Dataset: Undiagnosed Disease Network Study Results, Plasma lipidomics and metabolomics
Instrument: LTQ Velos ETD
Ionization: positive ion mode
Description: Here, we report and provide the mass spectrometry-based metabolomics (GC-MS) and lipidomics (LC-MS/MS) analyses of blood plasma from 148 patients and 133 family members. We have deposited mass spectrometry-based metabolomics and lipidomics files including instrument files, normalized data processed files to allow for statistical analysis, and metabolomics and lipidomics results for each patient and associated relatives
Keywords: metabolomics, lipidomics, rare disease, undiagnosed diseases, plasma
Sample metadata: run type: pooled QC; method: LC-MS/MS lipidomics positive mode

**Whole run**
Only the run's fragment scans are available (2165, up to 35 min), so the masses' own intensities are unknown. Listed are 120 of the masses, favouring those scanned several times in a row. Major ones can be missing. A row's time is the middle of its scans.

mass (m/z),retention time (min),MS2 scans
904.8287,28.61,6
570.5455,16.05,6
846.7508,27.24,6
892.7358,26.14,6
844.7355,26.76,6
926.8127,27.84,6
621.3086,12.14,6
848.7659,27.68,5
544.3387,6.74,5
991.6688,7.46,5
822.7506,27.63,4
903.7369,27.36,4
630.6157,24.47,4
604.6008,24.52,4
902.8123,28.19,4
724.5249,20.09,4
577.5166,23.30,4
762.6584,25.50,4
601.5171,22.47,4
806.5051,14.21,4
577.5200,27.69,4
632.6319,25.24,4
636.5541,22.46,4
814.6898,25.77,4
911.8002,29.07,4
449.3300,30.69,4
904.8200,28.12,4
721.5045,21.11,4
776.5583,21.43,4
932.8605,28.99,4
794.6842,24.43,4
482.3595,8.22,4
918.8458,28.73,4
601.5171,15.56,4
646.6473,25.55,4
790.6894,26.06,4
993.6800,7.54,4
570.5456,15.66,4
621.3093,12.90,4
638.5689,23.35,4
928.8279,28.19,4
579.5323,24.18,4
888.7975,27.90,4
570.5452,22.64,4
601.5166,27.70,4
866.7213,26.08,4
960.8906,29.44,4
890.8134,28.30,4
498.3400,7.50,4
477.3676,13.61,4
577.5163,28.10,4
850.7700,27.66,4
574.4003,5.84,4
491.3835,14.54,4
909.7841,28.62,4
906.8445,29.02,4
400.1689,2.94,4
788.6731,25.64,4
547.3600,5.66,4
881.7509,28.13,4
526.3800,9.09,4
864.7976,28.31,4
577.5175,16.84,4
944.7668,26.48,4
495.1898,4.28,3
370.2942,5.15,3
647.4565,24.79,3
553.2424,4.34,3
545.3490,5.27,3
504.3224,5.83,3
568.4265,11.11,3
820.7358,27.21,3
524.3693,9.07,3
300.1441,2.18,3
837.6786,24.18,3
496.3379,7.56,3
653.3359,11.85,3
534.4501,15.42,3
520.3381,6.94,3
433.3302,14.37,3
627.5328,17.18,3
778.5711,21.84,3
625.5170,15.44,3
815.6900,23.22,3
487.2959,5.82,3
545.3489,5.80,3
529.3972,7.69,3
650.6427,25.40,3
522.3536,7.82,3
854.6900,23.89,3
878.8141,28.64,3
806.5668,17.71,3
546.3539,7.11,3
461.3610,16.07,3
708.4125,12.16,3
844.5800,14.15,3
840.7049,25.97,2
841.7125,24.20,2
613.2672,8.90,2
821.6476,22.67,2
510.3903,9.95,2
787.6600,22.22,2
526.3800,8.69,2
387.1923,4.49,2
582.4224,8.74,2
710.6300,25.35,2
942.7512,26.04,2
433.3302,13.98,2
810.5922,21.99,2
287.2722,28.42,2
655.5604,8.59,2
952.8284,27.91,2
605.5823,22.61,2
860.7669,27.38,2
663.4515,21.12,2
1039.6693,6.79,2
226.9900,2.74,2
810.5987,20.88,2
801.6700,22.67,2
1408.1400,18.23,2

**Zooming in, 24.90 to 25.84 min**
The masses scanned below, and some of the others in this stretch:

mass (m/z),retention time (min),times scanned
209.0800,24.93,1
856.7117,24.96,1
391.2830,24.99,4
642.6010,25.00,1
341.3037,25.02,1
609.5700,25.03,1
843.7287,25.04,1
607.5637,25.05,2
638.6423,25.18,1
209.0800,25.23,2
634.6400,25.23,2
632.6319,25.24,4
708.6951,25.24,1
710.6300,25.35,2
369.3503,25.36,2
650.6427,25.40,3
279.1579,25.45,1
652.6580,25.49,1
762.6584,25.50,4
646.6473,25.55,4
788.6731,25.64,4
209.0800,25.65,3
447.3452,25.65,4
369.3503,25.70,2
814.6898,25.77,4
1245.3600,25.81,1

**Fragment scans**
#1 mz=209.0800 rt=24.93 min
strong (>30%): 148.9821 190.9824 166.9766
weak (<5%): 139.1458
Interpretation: Likely inorganic or metal-containing ion.

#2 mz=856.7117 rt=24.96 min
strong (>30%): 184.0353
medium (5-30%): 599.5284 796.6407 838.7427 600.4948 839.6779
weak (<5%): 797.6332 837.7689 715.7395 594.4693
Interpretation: Tentative composition C50H99NO7P+. This scan alone may not settle the call.

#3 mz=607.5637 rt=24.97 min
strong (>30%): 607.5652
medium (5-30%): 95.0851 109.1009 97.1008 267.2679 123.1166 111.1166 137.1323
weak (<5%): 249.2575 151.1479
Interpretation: Composition C39H75O4+; not identified further. Likely class: Glycerolipids.
Assigned peaks: 95.0851: C7H11+; 97.1008: C7H13+; 109.1009: C8H13+; 111.1166: C8H15+; 123.1166: C9H15+; 137.1323: C10H17+; 151.1479: C11H19+; 249.2575: C18H33+; 267.2679: C18H35O+; 607.5652: precursor

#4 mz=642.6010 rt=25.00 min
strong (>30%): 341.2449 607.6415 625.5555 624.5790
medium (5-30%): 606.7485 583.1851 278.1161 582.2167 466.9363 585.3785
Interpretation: Tentative composition C39H80NO5+.

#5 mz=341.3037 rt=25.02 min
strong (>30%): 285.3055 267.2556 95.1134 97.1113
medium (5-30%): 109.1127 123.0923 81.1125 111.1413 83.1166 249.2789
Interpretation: Tentative composition C21H41O3+. This scan alone may not settle the call. Some main peaks are unassigned, so the spectrum may be mixed.

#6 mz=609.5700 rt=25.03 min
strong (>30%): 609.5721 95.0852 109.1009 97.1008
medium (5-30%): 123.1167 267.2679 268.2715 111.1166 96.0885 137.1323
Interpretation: Tentative composition C39H75O4+.

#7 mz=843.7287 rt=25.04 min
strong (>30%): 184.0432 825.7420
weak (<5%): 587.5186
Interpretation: Tentative composition C49H100N2O6P+. This scan alone may not settle the call.

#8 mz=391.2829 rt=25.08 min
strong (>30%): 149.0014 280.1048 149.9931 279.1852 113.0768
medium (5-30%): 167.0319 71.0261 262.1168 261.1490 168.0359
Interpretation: Composition C24H39O4+; not identified further. This scan alone may not settle the call. Some main peaks are unassigned, so the spectrum may be mixed.

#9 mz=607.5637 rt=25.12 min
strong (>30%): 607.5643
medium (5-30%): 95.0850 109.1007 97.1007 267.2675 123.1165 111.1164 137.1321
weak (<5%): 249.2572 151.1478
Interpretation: Composition C39H75O4+; not identified further.
Assigned peaks: 95.0850: C7H11+; 97.1007: C7H13+; 109.1007: C8H13+; 111.1164: C8H15+; 123.1165: C9H15+; 137.1321: C10H17+; 151.1478: C11H19+; 249.2572: C18H33+; 267.2675: C18H35O+; 607.5643: precursor

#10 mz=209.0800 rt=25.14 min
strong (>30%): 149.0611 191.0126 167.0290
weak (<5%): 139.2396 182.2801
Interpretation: Tentative composition C11H13O4+. Some main peaks are unassigned, so the spectrum may be mixed.

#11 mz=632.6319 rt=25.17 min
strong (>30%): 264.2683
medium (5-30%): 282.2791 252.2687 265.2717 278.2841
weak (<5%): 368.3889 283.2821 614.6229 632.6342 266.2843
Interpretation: ceramide; Cer 18:1;O2/24:0; C42H83NO3; [M+H-H2O]+. Double-bond positions are not determined.
Assigned peaks: 252.2687: C17H34N+; 264.2683: C18H34N+; 278.2841: C19H36N+; 282.2791: C18H36NO+; 632.6342: precursor

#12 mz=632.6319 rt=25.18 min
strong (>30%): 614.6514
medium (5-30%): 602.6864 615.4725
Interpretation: Tentative composition C42H82NO2+. Another ion of the same compound would help confirm this. Some main peaks are unassigned, so the spectrum may be mixed.

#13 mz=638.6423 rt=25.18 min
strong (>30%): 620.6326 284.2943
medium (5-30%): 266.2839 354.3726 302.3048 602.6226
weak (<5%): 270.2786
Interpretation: Likely the lipid Cer 41:0;O2 (C41H83NO3, [M+H]+).
Assigned peaks: 266.2839: C18H36N+; 284.2943: C18H38NO+; 302.3048: C18H40NO2+; 354.3726: C23H48NO+; 602.6226: C41H80NO+; 620.6326: C41H82NO2+

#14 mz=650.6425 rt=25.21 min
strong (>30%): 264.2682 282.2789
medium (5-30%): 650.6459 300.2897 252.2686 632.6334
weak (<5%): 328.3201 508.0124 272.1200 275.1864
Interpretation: ceramide; Cer 18:1;O2/24:0; C42H83NO3; [M+H]+.
Assigned peaks: 252.2686: C17H34N+; 264.2682: C18H34N+; 282.2789: C18H36NO+; 300.2897: C18H38NO2+; 328.3201: C20H42NO2+; 632.6334: C42H82NO2+; 650.6459: precursor

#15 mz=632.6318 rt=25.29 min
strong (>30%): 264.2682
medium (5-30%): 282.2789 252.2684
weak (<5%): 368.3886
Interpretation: Composition C42H82NO2+; not identified further.
Assigned peaks: 252.2684: C17H34N+; 264.2682: C18H34N+; 282.2789: C18H36NO+

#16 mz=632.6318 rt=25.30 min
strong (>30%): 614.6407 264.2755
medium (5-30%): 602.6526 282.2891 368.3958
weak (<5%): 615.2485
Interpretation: Likely inorganic or metal-containing ion. This scan alone may not settle the call.

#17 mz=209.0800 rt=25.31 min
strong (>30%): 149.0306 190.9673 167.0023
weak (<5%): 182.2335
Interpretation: Tentative composition C11H13O4+. Some main peaks are unassigned, so the spectrum may be mixed.

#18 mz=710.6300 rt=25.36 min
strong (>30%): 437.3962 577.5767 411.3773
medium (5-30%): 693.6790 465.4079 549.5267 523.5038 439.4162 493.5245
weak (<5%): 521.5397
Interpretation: Tentative composition C43H84NO6+. This scan alone may not settle the call.
Assigned peaks: 437.3962: C28H53O3+

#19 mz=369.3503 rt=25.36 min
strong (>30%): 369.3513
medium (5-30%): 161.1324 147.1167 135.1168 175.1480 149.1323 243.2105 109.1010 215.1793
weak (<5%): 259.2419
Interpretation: Composition C27H45+; not identified further.
Assigned peaks: 109.1010: C8H13+; 135.1168: C10H15+; 147.1167: C11H15+; 149.1323: C11H17+; 161.1324: C12H17+; 175.1480: C13H19+; 215.1793: C16H23+; 243.2105: C18H27+; 259.2419: C19H31+; 369.3513: precursor

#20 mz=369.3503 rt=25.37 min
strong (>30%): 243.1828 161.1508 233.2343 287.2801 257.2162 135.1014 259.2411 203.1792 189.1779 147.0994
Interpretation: Tentative composition C27H45+. This scan alone may not settle the call. Some main peaks are unassigned, so the spectrum may be mixed.

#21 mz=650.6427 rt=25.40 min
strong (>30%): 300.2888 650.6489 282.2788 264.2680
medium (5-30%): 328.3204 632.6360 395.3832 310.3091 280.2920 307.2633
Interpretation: The fragments point to ceramide: Cer 18:1;O2/24:0, C42H83NO3, [M+H]+. Double-bond positions are not determined.
Assigned peaks: 264.2680: C18H34N+; 282.2788: C18H36NO+; 300.2888: C18H38NO2+; 307.2633: C20H35O2+; 310.3091: C20H40NO+; 328.3204: C20H42NO2+; 650.6489: precursor

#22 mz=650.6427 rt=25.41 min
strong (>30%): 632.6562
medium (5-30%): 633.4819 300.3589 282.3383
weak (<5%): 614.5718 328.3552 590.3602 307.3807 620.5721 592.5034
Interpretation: Tentative composition C42H84NO3+. Some main peaks are unassigned, so the spectrum may be mixed.

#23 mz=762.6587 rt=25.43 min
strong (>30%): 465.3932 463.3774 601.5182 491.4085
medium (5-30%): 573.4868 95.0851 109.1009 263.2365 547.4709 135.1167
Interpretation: Lipid: TG 44:3 (C47H84O6, [M+NH4]+). Sum composition; the individual chains are not resolved.
Assigned peaks: 95.0851: C7H11+; 109.1009: C8H13+; 135.1167: C10H15+; 263.2365: C18H31O+; 463.3774: C29H51O4+; 465.3932: C29H53O4+; 491.4085: C31H55O4+; 547.4709: C35H63O4+; 573.4868: C37H65O4+; 601.5182: C39H69O4+

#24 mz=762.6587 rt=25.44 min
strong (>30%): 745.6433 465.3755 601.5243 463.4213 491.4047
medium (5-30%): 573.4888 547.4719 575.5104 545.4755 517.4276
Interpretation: Tentative composition C47H88NO6+.

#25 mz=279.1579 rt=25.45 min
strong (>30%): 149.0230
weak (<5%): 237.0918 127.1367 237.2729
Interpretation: Likely formula C16H22O4 ([M+H]+, ion C16H23O4+).
Assigned peaks: 149.0230: C8H5O3+
Ranked candidates for C16H22O4 [M+H]+: 29% Diisobutyl phthalate, CC(C)COC(=O)c1ccccc1C(=O)OCC(C)C; 7% Dibutyl phthalate, CCCCOC(=O)c1ccccc1C(=O)OCCCC; 6% Octyl hydrogen phthalate, CCCCCCCCOC(=O)c1ccccc1C(=O)O; 58% not listed

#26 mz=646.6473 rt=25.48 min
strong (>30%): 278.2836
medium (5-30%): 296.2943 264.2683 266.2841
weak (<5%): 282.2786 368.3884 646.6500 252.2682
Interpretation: Composition C43H84NO2+; not identified further. Likely class: Sphingolipids.
Assigned peaks: 264.2683: C18H34N+; 266.2841: C18H36N+; 278.2836: C19H36N+; 296.2943: C19H38NO+; 646.6500: precursor

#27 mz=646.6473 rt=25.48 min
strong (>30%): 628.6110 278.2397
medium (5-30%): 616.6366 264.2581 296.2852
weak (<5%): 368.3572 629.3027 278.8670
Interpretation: Likely formula C43H85NO3 ([M+H-H2O]+, ion C43H84NO2+). This scan alone may not settle the call.
Assigned peaks: 616.6366: C42H82NO+; 628.6110: C43H80O2+•

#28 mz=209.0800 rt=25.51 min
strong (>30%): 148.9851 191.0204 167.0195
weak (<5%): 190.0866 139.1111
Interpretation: Tentative composition C11H13O4+. This scan alone may not settle the call. Some main peaks are unassigned, so the spectrum may be mixed.

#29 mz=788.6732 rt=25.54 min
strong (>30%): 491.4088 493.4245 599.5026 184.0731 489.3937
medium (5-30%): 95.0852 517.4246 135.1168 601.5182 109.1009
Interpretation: [M+NH4]+ of TG 46:4, C49H86O6 (rule-based lipid annotation). Only the total of carbons and double bonds is known.
Assigned peaks: 95.0852: C7H11+; 109.1009: C8H13+; 135.1168: C10H15+; 489.3937: C31H53O4+; 491.4088: C31H55O4+; 493.4245: C31H57O4+; 517.4246: C33H57O4+; 599.5026: C39H67O4+; 601.5182: C39H69O4+

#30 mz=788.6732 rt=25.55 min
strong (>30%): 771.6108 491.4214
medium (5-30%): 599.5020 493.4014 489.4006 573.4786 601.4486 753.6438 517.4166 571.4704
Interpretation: Composition C49H90NO6+; not identified further. Some main peaks are unassigned, so the spectrum may be mixed.

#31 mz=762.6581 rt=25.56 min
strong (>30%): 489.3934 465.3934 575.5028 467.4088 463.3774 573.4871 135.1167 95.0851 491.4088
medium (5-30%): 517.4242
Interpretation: Lipid: TG 44:3 (C47H84O6, [M+NH4]+). Only the total of carbons and double bonds is known.
Assigned peaks: 95.0851: C7H11+; 135.1167: C10H15+; 463.3774: C29H51O4+; 465.3934: C29H53O4+; 467.4088: C29H55O4+; 489.3934: C31H53O4+; 491.4088: C31H55O4+; 517.4242: C33H57O4+; 573.4871: C37H65O4+; 575.5028: C37H67O4+

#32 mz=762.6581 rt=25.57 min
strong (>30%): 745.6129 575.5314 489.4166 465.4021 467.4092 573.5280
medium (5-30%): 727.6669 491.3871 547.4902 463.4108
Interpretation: Tentative composition C47H88NO6+.

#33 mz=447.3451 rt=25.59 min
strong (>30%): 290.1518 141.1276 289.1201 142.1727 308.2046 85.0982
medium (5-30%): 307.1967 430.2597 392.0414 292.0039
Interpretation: Tentative composition C28H47O4+.

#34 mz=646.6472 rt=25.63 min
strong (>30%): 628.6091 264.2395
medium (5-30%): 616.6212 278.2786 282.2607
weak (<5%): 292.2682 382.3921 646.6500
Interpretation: Tentative composition C43H84NO2+. This scan alone may not settle the call.

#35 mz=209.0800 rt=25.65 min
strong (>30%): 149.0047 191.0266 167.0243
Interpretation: Tentative composition C11H13O4+. Some main peaks are unassigned, so the spectrum may be mixed.

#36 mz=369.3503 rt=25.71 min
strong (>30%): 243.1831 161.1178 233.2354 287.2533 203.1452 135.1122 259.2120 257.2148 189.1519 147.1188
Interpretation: Composition C27H45+; not identified further. This scan alone may not settle the call. Some main peaks are unassigned, so the spectrum may be mixed.

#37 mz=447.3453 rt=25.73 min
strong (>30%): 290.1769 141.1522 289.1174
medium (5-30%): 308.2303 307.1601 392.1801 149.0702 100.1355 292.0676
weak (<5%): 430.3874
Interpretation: Tentative composition C28H47O4+. This scan alone may not settle the call. Some main peaks are unassigned, so the spectrum may be mixed.

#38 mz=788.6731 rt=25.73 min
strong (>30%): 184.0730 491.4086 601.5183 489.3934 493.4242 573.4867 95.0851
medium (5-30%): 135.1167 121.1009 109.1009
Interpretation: Lipid: TG 46:4 (C49H86O6, [M+NH4]+). Sum composition; the individual chains are not resolved.
Assigned peaks: 95.0851: C7H11+; 109.1009: C8H13+; 121.1009: C9H13+; 135.1167: C10H15+; 489.3934: C31H53O4+; 491.4086: C31H55O4+; 493.4242: C31H57O4+; 573.4867: C37H65O4+; 601.5183: C39H69O4+

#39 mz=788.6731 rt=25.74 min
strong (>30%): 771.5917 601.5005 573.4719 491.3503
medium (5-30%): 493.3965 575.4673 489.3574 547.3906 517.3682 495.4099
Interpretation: Tentative composition C49H90NO6+.

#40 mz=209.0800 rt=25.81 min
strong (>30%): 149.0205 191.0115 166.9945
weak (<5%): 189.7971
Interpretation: Tentative composition C11H13O4+. This scan alone may not settle the call. Some main peaks are unassigned, so the spectrum may be mixed.

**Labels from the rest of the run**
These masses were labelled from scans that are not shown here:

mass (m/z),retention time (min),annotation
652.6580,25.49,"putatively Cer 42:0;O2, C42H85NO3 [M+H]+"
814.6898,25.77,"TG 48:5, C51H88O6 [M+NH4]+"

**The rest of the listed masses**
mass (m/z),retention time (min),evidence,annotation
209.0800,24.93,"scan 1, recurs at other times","probably an inorganic or metal-containing ion (perhaps background, or a peak's tail)"
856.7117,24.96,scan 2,tentatively C50H99NO7P+
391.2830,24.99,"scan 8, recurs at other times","probably C24H39O4+ (the spectrum may be mixed) (perhaps background, or a peak's tail)"
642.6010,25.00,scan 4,tentatively C39H80NO5+
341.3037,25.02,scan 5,tentatively C21H41O3+ (the spectrum may be mixed)
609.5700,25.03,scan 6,perhaps an isotope peak of C39H75O4+
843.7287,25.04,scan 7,tentatively C49H100N2O6P+
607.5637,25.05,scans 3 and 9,C39H75O4+
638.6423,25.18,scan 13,"likely Cer 41:0;O2, C41H83NO3 [M+H]+"
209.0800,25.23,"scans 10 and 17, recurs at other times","tentatively C11H13O4+ (the spectrum may be mixed) (perhaps background, or a peak's tail)"
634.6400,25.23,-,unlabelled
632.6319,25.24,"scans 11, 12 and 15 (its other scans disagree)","Cer 18:1;O2/24:0, C42H83NO3 [M+H-H2O]+"
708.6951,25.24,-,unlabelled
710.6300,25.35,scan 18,tentatively C43H84NO6+
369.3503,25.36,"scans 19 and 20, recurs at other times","C27H45+ (perhaps background, or a peak's tail)"
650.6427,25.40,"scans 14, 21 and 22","Cer 18:1;O2/24:0, C42H83NO3 [M+H]+"
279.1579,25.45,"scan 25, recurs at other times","probably C16H22O4 [M+H]+ (perhaps background, or a peak's tail)"
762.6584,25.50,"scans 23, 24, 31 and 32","TG 44:3, C47H84O6 [M+NH4]+"
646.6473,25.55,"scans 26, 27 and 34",probably C43H85NO3 [M+H-H2O]+
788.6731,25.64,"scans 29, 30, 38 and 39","TG 46:4, C49H86O6 [M+NH4]+"
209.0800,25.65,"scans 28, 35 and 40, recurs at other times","tentatively C11H13O4+ (the spectrum may be mixed) (perhaps background, or a peak's tail)"
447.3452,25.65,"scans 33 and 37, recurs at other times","tentatively C28H47O4+ (perhaps background, or a peak's tail)"
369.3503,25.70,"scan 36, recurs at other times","probably C27H45+ (the spectrum may be mixed) (perhaps background, or a peak's tail)"
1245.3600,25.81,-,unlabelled